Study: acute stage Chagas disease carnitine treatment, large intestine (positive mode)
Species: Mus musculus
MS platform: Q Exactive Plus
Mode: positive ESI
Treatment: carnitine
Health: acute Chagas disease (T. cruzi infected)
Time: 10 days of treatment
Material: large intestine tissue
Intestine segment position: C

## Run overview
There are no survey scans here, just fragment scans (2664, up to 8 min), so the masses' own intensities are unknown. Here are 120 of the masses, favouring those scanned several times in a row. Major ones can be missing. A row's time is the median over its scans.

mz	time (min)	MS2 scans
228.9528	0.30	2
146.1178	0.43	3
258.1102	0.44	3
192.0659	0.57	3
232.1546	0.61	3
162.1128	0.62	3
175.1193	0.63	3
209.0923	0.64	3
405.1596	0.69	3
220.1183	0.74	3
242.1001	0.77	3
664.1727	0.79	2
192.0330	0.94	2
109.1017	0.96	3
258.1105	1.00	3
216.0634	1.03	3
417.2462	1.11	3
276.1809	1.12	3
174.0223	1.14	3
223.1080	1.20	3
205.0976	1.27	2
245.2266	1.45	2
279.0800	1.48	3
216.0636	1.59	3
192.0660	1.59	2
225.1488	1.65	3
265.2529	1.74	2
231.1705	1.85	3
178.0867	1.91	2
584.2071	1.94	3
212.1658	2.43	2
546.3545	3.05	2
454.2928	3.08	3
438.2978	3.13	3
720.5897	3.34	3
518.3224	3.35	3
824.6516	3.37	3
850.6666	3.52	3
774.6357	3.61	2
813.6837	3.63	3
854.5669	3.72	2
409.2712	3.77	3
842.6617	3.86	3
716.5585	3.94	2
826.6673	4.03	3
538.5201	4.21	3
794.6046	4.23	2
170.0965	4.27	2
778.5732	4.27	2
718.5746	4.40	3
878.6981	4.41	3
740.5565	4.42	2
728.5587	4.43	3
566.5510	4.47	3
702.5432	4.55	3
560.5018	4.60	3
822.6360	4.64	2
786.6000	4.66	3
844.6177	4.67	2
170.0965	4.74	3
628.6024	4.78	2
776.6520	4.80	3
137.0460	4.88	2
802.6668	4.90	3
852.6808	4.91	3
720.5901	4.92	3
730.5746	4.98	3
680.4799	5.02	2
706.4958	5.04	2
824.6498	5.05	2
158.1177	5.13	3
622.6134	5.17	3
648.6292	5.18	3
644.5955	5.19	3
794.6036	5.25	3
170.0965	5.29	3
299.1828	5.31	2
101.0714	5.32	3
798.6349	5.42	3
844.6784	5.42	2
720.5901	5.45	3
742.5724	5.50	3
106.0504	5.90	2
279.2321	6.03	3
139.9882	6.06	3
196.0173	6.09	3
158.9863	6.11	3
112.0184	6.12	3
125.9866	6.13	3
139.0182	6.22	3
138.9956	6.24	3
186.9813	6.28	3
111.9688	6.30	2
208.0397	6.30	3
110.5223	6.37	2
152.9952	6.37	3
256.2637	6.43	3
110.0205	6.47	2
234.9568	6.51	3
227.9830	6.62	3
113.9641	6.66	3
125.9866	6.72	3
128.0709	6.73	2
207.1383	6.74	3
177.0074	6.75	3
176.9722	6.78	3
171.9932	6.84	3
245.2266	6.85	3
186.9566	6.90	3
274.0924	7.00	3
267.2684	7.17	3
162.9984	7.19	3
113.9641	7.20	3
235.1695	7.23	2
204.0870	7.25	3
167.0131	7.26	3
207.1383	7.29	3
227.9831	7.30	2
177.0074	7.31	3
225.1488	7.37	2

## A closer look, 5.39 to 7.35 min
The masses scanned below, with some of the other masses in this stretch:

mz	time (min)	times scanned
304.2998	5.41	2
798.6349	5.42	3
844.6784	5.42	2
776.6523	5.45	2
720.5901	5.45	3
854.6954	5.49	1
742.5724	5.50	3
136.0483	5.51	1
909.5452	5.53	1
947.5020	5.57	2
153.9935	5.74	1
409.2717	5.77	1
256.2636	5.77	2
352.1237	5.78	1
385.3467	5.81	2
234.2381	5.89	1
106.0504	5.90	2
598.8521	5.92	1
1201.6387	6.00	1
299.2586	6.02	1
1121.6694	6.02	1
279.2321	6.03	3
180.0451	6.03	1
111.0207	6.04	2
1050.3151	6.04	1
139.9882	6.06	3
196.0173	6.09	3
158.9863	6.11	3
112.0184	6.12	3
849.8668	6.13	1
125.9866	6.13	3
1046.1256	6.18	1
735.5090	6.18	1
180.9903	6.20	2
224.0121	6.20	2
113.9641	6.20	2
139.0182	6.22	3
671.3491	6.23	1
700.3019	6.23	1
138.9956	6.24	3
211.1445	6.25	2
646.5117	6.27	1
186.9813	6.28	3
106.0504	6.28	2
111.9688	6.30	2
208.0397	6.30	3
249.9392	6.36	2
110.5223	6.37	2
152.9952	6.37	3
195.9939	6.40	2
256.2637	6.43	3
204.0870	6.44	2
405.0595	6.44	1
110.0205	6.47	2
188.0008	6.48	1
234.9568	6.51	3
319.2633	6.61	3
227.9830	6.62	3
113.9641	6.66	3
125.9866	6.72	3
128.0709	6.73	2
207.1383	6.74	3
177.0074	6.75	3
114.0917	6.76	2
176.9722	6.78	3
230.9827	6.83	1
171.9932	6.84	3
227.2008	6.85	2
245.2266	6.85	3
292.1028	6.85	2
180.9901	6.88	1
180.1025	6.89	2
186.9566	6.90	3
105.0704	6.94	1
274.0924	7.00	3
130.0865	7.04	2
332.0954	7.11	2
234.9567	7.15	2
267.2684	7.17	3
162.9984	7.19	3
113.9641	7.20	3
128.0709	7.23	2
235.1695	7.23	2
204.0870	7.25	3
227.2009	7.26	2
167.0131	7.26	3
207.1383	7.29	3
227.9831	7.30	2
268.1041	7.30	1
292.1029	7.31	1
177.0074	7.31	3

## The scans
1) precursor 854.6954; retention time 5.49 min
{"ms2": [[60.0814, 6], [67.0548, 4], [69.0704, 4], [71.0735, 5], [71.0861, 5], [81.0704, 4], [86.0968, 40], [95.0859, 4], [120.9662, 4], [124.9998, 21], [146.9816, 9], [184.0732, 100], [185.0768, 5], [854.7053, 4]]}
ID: Ion C50H97NO7P+, likely [M+H]+ of C50H96NO7P; structure open.
Fragment ions: 854.7053 = precursor; 184.0732 = C5H15NO4P+; 124.9998 = C2H6O4P+; 86.0968 = C5H12N+; 81.0704 = C6H9+; 71.0861 = C5H11+; 69.0704 = C5H9+; 67.0548 = C5H7+; 60.0814 = C3H10N+

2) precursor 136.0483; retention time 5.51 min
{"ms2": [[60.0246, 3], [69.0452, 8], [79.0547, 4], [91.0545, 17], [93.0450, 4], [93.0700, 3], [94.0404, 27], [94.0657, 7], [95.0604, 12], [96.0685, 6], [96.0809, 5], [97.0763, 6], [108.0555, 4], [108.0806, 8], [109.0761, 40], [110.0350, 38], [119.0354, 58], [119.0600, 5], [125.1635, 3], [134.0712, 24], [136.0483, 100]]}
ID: By mass alone: 69.0452 C3H5N2+.

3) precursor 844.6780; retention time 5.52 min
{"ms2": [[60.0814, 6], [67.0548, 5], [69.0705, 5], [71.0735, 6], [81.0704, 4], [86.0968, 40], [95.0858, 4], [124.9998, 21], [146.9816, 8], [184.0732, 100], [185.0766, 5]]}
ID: By mass alone: 86.0968 C5H12N+, 60.0814 C3H10N+.

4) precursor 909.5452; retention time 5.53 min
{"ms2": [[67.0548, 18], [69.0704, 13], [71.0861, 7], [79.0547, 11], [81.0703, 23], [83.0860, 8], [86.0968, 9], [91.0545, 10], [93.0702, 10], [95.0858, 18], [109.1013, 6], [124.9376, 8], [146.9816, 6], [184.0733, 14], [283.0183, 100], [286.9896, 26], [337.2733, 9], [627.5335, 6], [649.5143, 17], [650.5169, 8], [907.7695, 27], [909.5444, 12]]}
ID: Ion C47H83NaO13P+, likely [M+Na]+ of C47H83O13P; structure open. Class: Glycerophospholipids.
Fragment ions: 909.5444 = precursor; 283.0183 = C6H13NaO9P+; 146.9816 = C2H5NaO4P+; 109.1013 = C8H13+; 95.0858 = C7H11+; 93.0702 = C7H9+; 91.0545 = C7H7+; 83.0860 = C6H11+; 81.0703 = C6H9+; 79.0547 = C6H7+; 71.0861 = C5H11+; 69.0704 = C5H9+; 67.0548 = C5H7+

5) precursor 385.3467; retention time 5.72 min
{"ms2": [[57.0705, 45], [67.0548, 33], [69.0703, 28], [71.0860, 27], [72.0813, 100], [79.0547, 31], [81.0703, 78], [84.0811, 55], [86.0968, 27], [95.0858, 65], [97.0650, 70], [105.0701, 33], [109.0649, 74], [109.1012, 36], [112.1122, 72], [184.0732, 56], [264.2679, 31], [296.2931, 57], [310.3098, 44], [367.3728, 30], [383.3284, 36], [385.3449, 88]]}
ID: By mass alone: 112.1122 C7H14N+, 109.1012 C8H13+, 105.0701 C8H9+, 97.0650 C6H9O+, 95.0858 C7H11+, 86.0968 C5H12N+, 84.0811 C5H10N+, 81.0703 C6H9+, 79.0547 C6H7+, 72.0813 C4H10N+, 71.0860 C5H11+, 69.0703 C5H9+, 67.0548 C5H7+, 57.0705 C4H9+. Possible markers: 84.0811 (lysine or pipecolate immonium).

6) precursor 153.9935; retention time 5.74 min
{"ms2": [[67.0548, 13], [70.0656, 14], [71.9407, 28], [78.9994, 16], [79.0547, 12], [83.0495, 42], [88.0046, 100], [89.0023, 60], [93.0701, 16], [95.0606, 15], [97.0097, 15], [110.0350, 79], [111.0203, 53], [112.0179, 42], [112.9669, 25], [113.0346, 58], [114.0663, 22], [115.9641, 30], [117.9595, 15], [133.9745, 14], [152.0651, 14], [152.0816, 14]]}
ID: Not annotated.

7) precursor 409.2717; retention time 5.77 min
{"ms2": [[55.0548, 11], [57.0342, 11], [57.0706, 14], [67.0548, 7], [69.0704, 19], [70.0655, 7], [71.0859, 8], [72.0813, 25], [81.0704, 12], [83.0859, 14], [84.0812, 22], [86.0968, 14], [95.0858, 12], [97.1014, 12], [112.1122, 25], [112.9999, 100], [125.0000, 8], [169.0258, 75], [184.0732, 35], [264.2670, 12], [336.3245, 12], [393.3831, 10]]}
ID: By mass alone: 112.1122 C7H14N+, 97.1014 C7H13+, 95.0858 C7H11+, 86.0968 C5H12N+, 84.0812 C5H10N+, 83.0859 C6H11+, 81.0704 C6H9+, 72.0813 C4H10N+, 71.0859 C5H11+, 70.0655 C4H8N+, 69.0704 C5H9+, 67.0548 C5H7+, 57.0706 C4H9+, 57.0342 C3H5O+, 55.0548 C4H7+. Possible markers: 84.0812 (lysine or pipecolate immonium).

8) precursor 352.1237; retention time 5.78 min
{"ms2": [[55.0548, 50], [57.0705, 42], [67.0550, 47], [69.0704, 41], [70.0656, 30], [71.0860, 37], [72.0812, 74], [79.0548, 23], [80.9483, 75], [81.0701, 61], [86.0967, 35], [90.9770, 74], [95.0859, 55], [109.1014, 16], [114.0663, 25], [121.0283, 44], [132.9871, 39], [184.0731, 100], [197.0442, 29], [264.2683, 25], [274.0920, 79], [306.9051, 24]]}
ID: By mass alone: 114.0663 C4H8N3O+, 109.1014 C8H13+, 95.0859 C7H11+, 86.0967 C5H12N+, 81.0701 C6H9+, 79.0548 C6H7+, 72.0812 C4H10N+, 71.0860 C5H11+, 70.0656 C4H8N+, 69.0704 C5H9+, 67.0550 C5H7+, 57.0705 C4H9+, 55.0548 C4H7+. Possible markers: 70.0656 (proline immonium).

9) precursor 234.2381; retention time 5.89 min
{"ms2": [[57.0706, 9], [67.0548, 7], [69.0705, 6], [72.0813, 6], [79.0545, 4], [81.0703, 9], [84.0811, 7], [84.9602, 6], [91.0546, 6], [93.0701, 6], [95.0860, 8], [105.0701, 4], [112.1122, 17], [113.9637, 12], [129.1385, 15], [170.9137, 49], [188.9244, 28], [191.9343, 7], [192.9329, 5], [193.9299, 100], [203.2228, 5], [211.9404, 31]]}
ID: Unassigned.

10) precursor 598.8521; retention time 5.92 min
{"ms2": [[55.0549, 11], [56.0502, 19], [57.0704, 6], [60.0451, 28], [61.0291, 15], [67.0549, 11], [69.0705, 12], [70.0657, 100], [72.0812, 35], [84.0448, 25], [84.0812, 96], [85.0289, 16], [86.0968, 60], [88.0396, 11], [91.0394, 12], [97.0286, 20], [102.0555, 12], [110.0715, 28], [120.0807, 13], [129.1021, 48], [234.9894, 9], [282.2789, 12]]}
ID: By mass alone: 120.0807 C8H10N+, 110.0715 C5H8N3+, 102.0555 C4H8NO2+, 97.0286 C5H5O2+, 91.0394 C3H7O3+, 88.0396 C3H6NO2+, 86.0968 C5H12N+, 85.0289 C4H5O2+, 84.0812 C5H10N+, 84.0448 C4H6NO+, 72.0812 C4H10N+, 70.0657 C4H8N+, 69.0705 C5H9+, 67.0549 C5H7+, 61.0291 C2H5O2+, 60.0451 C2H6NO+, 57.0704 C4H9+, 56.0502 C3H6N+, 55.0549 C4H7+. Possible markers: 110.0715 (histidine immonium), 86.0968 (leucine or isoleucine immonium), 84.0812 (lysine or pipecolate immonium).

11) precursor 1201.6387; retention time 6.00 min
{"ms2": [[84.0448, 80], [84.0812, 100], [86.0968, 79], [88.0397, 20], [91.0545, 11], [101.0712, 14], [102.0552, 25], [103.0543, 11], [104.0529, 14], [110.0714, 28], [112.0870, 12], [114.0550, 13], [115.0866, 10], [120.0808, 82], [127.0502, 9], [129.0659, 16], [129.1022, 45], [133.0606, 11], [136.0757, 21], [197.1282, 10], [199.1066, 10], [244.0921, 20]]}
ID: By mass alone: 129.0659 C5H9N2O2+, 127.0502 C5H7N2O2+, 120.0808 C8H10N+, 115.0866 C5H11N2O+, 114.0550 C5H8NO2+, 112.0870 C5H10N3+, 110.0714 C5H8N3+, 103.0543 C8H7+, 102.0552 C4H8NO2+, 101.0712 C4H9N2O+, 91.0545 C7H7+, 88.0397 C3H6NO2+, 86.0968 C5H12N+, 84.0812 C5H10N+, 84.0448 C4H6NO+. Possible markers: 120.0808 (phenylalanine immonium), 110.0714 (histidine immonium), 86.0968 (leucine or isoleucine immonium).

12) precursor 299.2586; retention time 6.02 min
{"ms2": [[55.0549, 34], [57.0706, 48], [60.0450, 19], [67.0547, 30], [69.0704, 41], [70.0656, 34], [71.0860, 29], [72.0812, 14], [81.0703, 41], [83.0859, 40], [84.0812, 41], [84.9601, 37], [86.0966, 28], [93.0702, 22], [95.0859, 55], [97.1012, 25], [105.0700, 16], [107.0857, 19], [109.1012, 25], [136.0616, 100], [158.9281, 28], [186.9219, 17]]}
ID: By mass alone: 109.1012 C8H13+, 97.1012 C7H13+, 95.0859 C7H11+, 93.0702 C7H9+, 86.0966 C5H12N+, 84.0812 C5H10N+, 83.0859 C6H11+, 81.0703 C6H9+, 72.0812 C4H10N+, 71.0860 C5H11+, 70.0656 C4H8N+, 69.0704 C5H9+, 67.0547 C5H7+, 60.0450 C2H6NO+, 57.0706 C4H9+, 55.0549 C4H7+. Possible markers: 86.0966 (leucine or isoleucine immonium), 84.0812 (lysine or pipecolate immonium), 70.0656 (proline immonium).

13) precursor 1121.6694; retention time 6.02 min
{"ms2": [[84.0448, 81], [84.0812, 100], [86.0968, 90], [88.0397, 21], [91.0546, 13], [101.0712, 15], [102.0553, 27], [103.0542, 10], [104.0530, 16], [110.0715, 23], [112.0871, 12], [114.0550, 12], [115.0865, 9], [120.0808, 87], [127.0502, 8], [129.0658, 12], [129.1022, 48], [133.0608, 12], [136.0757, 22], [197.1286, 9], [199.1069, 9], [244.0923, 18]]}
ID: By mass alone: 129.0658 C5H9N2O2+, 127.0502 C5H7N2O2+, 120.0808 C8H10N+, 115.0865 C5H11N2O+, 114.0550 C5H8NO2+, 112.0871 C5H10N3+, 110.0715 C5H8N3+, 103.0542 C8H7+, 102.0553 C4H8NO2+, 101.0712 C4H9N2O+, 91.0546 C7H7+, 88.0397 C3H6NO2+, 86.0968 C5H12N+, 84.0812 C5H10N+, 84.0448 C4H6NO+. Possible markers: 120.0808 (phenylalanine immonium), 110.0715 (histidine immonium), 86.0968 (leucine or isoleucine immonium).

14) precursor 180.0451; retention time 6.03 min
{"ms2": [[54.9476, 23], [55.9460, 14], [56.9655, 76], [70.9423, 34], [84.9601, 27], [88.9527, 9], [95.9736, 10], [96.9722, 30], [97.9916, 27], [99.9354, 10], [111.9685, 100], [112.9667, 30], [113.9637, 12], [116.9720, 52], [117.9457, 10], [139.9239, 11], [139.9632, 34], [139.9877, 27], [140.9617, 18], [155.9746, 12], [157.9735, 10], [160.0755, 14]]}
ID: Likely inorganic or metal-containing ion.

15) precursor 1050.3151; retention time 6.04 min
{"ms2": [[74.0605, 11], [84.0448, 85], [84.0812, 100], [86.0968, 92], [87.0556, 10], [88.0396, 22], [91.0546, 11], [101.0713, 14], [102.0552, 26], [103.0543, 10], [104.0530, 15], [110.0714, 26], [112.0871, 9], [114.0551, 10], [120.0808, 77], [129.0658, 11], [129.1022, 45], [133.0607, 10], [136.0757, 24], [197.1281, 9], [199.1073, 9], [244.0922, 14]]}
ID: By mass alone: 129.0658 C5H9N2O2+, 120.0808 C8H10N+, 114.0551 C5H8NO2+, 112.0871 C5H10N3+, 110.0714 C5H8N3+, 103.0543 C8H7+, 102.0552 C4H8NO2+, 101.0713 C4H9N2O+, 91.0546 C7H7+, 88.0396 C3H6NO2+, 87.0556 C3H7N2O+, 86.0968 C5H12N+, 84.0812 C5H10N+, 84.0448 C4H6NO+, 74.0605 C3H8NO+. Possible markers: 120.0808 (phenylalanine immonium), 110.0714 (histidine immonium), 86.0968 (leucine or isoleucine immonium).

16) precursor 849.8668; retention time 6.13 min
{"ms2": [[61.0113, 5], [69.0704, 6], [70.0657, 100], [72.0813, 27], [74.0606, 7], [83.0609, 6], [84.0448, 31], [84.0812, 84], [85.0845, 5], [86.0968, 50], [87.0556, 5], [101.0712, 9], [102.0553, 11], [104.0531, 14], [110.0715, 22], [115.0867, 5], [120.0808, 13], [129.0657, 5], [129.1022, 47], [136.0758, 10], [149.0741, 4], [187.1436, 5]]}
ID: By mass alone: 120.0808 C8H10N+, 110.0715 C5H8N3+, 102.0553 C4H8NO2+, 101.0712 C4H9N2O+, 86.0968 C5H12N+, 84.0812 C5H10N+, 84.0448 C4H6NO+, 83.0609 C4H7N2+, 74.0606 C3H8NO+, 72.0813 C4H10N+, 70.0657 C4H8N+, 69.0704 C5H9+. Possible markers: 110.0715 (histidine immonium), 86.0968 (leucine or isoleucine immonium), 84.0812 (lysine or pipecolate immonium).

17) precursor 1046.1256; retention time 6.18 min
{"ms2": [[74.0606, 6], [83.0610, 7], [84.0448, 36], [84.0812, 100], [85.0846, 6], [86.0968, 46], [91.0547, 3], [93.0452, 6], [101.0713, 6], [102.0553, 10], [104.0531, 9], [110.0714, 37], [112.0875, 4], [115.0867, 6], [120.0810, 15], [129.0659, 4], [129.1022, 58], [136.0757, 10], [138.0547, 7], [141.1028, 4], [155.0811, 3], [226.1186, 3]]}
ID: By mass alone: 120.0810 C8H10N+, 115.0867 C5H11N2O+, 110.0714 C5H8N3+, 102.0553 C4H8NO2+, 101.0713 C4H9N2O+, 93.0452 C5H5N2+, 86.0968 C5H12N+, 84.0812 C5H10N+, 84.0448 C4H6NO+, 83.0610 C4H7N2+, 74.0606 C3H8NO+. Possible markers: 110.0714 (histidine immonium), 86.0968 (leucine or isoleucine immonium), 84.0812 (lysine or pipecolate immonium).

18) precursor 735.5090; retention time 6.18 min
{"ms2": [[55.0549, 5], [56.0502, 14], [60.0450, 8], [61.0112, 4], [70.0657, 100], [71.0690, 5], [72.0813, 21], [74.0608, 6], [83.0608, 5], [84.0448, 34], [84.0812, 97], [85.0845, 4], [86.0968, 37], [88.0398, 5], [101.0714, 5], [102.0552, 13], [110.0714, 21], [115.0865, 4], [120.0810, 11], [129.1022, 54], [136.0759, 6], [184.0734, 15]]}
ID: By mass alone: 136.0759 C8H10NO+, 120.0810 C8H10N+, 110.0714 C5H8N3+, 102.0552 C4H8NO2+, 88.0398 C3H6NO2+, 86.0968 C5H12N+, 84.0812 C5H10N+, 84.0448 C4H6NO+, 74.0608 C3H8NO+, 72.0813 C4H10N+, 70.0657 C4H8N+, 60.0450 C2H6NO+, 56.0502 C3H6N+. Possible markers: 110.0714 (histidine immonium), 84.0812 (lysine or pipecolate immonium), 84.0448 (glutamate or glutamine fragment).

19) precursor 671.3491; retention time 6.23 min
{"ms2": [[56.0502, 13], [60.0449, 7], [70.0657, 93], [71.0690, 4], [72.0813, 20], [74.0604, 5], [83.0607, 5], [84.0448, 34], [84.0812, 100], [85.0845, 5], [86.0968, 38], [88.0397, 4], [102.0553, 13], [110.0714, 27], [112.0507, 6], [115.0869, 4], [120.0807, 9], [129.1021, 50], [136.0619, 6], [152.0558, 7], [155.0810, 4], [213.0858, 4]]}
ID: By mass alone: 120.0807 C8H10N+, 112.0507 C4H6N3O+, 110.0714 C5H8N3+, 102.0553 C4H8NO2+, 86.0968 C5H12N+, 84.0812 C5H10N+, 84.0448 C4H6NO+, 83.0607 C4H7N2+, 74.0604 C3H8NO+, 72.0813 C4H10N+, 70.0657 C4H8N+, 60.0449 C2H6NO+, 56.0502 C3H6N+. Possible markers: 110.0714 (histidine immonium), 86.0968 (leucine or isoleucine immonium), 84.0812 (lysine or pipecolate immonium).

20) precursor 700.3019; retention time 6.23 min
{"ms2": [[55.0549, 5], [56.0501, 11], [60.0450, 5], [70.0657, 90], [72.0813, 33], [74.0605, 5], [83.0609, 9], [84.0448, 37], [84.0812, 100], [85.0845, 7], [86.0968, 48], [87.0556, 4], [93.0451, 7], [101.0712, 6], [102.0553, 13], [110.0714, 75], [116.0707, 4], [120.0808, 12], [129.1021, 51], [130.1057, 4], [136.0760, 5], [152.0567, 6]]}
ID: By mass alone: 120.0808 C8H10N+, 110.0714 C5H8N3+, 102.0553 C4H8NO2+, 101.0712 C4H9N2O+, 93.0451 C5H5N2+, 86.0968 C5H12N+, 84.0812 C5H10N+, 84.0448 C4H6NO+, 83.0609 C4H7N2+, 72.0813 C4H10N+, 70.0657 C4H8N+, 60.0450 C2H6NO+, 56.0501 C3H6N+, 55.0549 C4H7+. Possible markers: 110.0714 (histidine immonium), 86.0968 (leucine or isoleucine immonium), 84.0812 (lysine or pipecolate immonium).

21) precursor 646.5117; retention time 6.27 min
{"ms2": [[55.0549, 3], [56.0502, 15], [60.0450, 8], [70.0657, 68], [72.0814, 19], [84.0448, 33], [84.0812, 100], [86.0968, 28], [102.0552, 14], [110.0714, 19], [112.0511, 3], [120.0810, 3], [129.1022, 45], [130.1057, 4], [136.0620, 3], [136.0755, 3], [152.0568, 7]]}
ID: By mass alone: 110.0714 C5H8N3+, 102.0552 C4H8NO2+, 86.0968 C5H12N+, 84.0812 C5H10N+, 84.0448 C4H6NO+, 72.0814 C4H10N+, 70.0657 C4H8N+, 60.0450 C2H6NO+, 56.0502 C3H6N+. Possible markers: 110.0714 (histidine immonium), 86.0968 (leucine or isoleucine immonium), 84.0812 (lysine or pipecolate immonium).

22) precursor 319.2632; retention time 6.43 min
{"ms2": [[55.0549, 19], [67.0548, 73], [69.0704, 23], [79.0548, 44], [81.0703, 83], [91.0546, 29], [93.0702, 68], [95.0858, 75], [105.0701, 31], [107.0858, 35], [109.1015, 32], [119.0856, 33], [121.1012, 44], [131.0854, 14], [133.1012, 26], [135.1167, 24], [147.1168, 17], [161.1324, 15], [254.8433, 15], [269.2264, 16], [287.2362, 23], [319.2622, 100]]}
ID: Tentatively the lipid FA 20:3;O methyl ester (C21H36O3, [M+H-H2O]+).
Fragment ions: 319.2622 = precursor; 287.2362 = C20H31O+ (loss of CH4O); 269.2264 = C20H29+; 161.1324 = C12H17+ (loss of C9H18O2); 147.1168 = C11H15+ (loss of C10H20O2); 135.1167 = C10H15+ (loss of C11H20O2); 133.1012 = C10H13+ (loss of C11H22O2); 131.0854 = C10H11+ (loss of C11H24O2); 121.1012 = C9H13+ (loss of C12H22O2); 119.0856 = C9H11+; 109.1015 = C8H13+; 107.0858 = C8H11+; 105.0701 = C8H9+; 95.0858 = C7H11+; 93.0702 = C7H9+; 91.0546 = C7H7+; 81.0703 = C6H9+; 79.0548 = C6H7+; 69.0704 = C5H9+; 67.0548 = C5H7+; 55.0549 = C4H7+

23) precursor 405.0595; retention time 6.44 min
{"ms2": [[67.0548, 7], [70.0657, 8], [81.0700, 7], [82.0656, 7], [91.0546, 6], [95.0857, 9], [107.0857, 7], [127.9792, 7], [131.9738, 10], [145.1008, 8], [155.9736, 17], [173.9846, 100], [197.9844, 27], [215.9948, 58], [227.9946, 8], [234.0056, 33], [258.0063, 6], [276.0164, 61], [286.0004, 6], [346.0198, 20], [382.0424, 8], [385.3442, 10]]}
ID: Reads as iron adduct ion (FeC13H21N2O9+).

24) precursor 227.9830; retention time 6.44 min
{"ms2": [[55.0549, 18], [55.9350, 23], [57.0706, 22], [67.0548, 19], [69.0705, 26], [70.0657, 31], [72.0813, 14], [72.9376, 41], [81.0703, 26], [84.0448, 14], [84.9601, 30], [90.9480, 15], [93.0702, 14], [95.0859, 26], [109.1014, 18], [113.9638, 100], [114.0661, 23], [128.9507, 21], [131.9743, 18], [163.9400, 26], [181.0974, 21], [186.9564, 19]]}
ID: Reads as iron adduct ion (FeC6H8N2O4+). This scan alone may not settle the call.

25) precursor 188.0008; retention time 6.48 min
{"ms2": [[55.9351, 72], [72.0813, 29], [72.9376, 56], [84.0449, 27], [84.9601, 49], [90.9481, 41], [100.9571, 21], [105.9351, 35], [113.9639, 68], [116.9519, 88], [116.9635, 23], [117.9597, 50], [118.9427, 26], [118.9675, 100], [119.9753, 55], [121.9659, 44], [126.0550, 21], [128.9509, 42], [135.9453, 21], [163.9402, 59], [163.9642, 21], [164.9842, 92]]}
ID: Likely inorganic or metal-containing ion.

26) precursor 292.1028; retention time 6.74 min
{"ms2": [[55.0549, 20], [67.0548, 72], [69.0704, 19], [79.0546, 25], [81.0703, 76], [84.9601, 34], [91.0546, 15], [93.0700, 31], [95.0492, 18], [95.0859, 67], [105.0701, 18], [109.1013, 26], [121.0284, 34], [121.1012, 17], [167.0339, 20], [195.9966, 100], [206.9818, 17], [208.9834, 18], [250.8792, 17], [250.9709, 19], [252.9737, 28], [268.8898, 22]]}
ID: Composition C11H18NO8+; not identified further. This scan alone may not settle the call.
Fragment ions: 167.0339 = C8H7O4+; 121.1012 = C9H13+ (loss of C2H5NO8); 121.0284 = C7H5O2+; 109.1013 = C8H13+ (loss of C3H5NO8); 105.0701 = C8H9+ (loss of C3H9NO8); 95.0859 = C7H11+ (loss of C4H7NO8); 95.0492 = C6H7O+ (loss of C5H11NO7); 93.0700 = C7H9+ (loss of C4H9NO8); 91.0546 = C7H7+; 81.0703 = C6H9+; 79.0546 = C6H7+; 69.0704 = C5H9+; 67.0548 = C5H7+; 55.0549 = C4H7+

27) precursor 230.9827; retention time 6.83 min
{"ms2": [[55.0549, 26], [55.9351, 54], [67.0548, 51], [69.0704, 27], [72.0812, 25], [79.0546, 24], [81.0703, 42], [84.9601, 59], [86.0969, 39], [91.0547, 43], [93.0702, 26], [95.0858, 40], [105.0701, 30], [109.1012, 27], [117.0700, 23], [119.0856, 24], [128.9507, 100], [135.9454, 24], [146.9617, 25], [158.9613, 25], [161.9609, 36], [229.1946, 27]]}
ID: Reads as iron adduct ion (FeC6H9NO5+). This scan alone may not settle the call.

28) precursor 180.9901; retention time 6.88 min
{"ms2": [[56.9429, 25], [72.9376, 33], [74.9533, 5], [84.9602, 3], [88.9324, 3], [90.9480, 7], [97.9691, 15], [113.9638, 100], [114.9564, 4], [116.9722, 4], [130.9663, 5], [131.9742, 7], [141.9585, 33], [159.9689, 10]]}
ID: Likely inorganic or metal-containing ion.

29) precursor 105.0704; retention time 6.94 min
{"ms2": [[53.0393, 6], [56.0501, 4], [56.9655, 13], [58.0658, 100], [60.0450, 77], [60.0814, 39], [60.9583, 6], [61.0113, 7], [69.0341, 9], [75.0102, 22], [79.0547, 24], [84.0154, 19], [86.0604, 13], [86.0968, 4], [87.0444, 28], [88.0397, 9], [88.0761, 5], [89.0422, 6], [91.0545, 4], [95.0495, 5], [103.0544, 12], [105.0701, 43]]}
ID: Best ion formula, uncertain: C8H9+. May be an in-source fragment. Some main peaks are unassigned, so the spectrum may be mixed.

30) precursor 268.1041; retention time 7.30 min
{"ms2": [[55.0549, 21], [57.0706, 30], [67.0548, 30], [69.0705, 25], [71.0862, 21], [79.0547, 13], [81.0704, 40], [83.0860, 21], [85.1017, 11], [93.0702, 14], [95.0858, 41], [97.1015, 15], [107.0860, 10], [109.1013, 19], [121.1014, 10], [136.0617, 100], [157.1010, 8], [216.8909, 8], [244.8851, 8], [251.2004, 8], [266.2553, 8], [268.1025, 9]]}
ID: [M+H]+ of C10H13N5O4; a weak lead is Adenosine, Nc1ncnc2c1ncn2C1OC(CO)C(O)C1O or something close to it.
Fragment ions: 268.1025 = precursor; 136.0617 = C5H6N5+ (loss of C5H8O4); 97.1015 = C7H13+ (loss of C3HN5O4); 95.0858 = C7H11+ (loss of C3H3N5O4); 93.0702 = C7H9+ (loss of C3H5N5O4); 83.0860 = C6H11+ (loss of C4H3N5O4); 81.0704 = C6H9+ (loss of C4H5N5O4); 79.0547 = C6H7+ (loss of C4H7N5O4); 71.0862 = C5H11+ (loss of C5H3N5O4); 69.0705 = C5H9+ (loss of C5H5N5O4); 67.0548 = C5H7+; 57.0706 = C4H9+; 55.0549 = C4H7+
Structure candidates for C10H13N5O4 [M+H]+, most likely first: Adenosine, Nc1ncnc2c1ncn2C1OC(CO)C(O)C1O (0.34); other (0.66)

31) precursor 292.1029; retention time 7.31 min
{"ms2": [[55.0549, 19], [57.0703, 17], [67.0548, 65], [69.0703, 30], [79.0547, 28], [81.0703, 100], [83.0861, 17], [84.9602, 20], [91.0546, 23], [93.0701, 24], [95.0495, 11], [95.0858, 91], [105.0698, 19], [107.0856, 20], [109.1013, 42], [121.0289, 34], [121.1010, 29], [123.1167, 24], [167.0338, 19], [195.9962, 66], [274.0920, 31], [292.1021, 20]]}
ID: Ion C11H18NO8+, likely [M+H]+ of C11H17NO8; structure open. This scan alone may not settle the call.
Fragment ions: 292.1021 = precursor; 274.0920 = C11H16NO7+ (loss of H2O); 167.0338 = C8H7O4+; 123.1167 = C9H15+ (loss of C2H3NO8); 121.1010 = C9H13+ (loss of C2H5NO8); 121.0289 = C7H5O2+; 109.1013 = C8H13+ (loss of C3H5NO8); 107.0856 = C8H11+ (loss of C3H7NO8); 105.0698 = C8H9+ (loss of C3H9NO8); 95.0858 = C7H11+ (loss of C4H7NO8); 95.0495 = C6H7O+ (loss of C5H11NO7); 93.0701 = C7H9+ (loss of C4H9NO8); 91.0546 = C7H7+; 83.0861 = C6H11+; 81.0703 = C6H9+; 79.0547 = C6H7+; 69.0703 = C5H9+; 67.0548 = C5H7+; 57.0703 = C4H9+; 55.0549 = C4H7+
Structure candidates, most likely first: 5-N-Acetyl-2-deoxy-2,3-didehydro-neuraminic acid, CC(=O)NC1C(O)C=C(C(=O)O)OC1C(O)C(O)CO as [M+H]+ (0.13); N-acetylneuraminate, CC(=O)NC1C(O)CC(O)(C(=O)O)OC1C(O)C(O)CO as [M+H-H2O]+ (0.04); CC(=O)NC1C2CC(O)(OC1C(O)C(O)CO)C(=O)O2 as [M+H]+ (0.03); other (0.80)

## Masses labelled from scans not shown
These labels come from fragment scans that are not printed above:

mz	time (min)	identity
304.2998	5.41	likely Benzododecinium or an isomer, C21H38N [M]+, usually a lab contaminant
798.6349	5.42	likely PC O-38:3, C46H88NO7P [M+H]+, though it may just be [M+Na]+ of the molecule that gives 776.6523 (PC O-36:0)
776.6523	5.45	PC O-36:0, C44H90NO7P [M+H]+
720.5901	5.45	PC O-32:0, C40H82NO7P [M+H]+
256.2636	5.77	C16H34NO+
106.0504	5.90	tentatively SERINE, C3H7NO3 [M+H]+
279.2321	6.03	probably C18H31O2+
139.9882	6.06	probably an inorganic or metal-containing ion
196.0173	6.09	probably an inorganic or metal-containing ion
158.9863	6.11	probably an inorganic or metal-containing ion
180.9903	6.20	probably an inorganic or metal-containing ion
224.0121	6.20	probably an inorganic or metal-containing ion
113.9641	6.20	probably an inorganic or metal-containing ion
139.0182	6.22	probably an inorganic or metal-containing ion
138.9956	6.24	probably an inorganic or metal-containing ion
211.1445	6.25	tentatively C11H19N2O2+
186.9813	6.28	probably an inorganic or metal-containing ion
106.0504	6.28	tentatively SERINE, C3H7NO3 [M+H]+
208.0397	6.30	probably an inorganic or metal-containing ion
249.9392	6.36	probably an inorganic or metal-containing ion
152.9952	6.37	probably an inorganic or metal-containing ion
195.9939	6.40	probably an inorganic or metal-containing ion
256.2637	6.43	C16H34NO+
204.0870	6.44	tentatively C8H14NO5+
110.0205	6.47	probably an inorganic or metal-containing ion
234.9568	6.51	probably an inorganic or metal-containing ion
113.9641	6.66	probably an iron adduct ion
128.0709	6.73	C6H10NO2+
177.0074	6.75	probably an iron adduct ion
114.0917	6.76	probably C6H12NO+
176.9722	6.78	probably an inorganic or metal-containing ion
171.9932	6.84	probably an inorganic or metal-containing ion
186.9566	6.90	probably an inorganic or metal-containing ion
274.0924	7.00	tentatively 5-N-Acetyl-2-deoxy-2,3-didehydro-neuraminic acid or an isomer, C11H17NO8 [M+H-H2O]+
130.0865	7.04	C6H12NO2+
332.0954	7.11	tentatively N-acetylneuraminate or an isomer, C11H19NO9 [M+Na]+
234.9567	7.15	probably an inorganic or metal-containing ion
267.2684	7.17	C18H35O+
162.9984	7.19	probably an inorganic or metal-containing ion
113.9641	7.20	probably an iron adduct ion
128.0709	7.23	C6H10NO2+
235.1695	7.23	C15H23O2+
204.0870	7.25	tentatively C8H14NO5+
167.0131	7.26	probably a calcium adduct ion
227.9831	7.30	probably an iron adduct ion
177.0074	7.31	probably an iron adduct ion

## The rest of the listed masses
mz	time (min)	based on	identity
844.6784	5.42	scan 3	not assigned
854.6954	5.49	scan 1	probably C50H96NO7P [M+H]+
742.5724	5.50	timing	probably [M+Na]+ of the molecule that gives 720.5901 (PC O-32:0)
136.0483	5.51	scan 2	not assigned
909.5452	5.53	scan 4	probably C47H83O13P [M+Na]+
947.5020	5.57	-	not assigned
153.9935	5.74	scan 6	not assigned
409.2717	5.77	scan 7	not assigned
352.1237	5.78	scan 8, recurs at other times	not assigned (perhaps background, or a peak's tail)
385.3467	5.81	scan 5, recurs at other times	not assigned (perhaps background, or a peak's tail)
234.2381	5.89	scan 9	not assigned
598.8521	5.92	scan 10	not assigned
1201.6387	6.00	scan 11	not assigned
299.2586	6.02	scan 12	not assigned
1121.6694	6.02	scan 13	not assigned
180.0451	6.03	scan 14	probably an inorganic or metal-containing ion
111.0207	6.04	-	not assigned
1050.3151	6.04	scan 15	not assigned
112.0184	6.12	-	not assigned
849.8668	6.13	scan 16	not assigned
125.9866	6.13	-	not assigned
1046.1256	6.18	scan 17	not assigned
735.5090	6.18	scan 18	not assigned
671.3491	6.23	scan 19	not assigned
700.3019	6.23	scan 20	not assigned
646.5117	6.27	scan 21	not assigned
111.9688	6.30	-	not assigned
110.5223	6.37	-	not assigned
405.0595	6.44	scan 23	probably an iron adduct ion
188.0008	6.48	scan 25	probably an inorganic or metal-containing ion
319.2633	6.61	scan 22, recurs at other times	tentatively FA 20:3;O methyl ester, C21H36O3 [M+H-H2O]+ (perhaps background, or a peak's tail)
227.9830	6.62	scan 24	probably an iron adduct ion
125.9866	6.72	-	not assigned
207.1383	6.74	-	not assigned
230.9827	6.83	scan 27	probably an iron adduct ion
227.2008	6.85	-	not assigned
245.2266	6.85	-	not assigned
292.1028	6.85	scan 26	probably C11H18NO8+
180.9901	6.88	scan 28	probably an inorganic or metal-containing ion
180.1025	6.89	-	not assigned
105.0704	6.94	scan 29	tentatively C8H9+ (the spectrum may be mixed)
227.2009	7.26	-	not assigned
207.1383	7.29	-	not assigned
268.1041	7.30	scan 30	tentatively Adenosine or an isomer, C10H13N5O4 [M+H]+
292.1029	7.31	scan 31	probably C11H17NO8 [M+H]+

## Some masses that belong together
- At 5.45 min, 2 masses probably come from one molecule, PC O-32:0 (C40H82NO7P): 720.5901 [M+H]+ and 742.5724 [M+Na]+.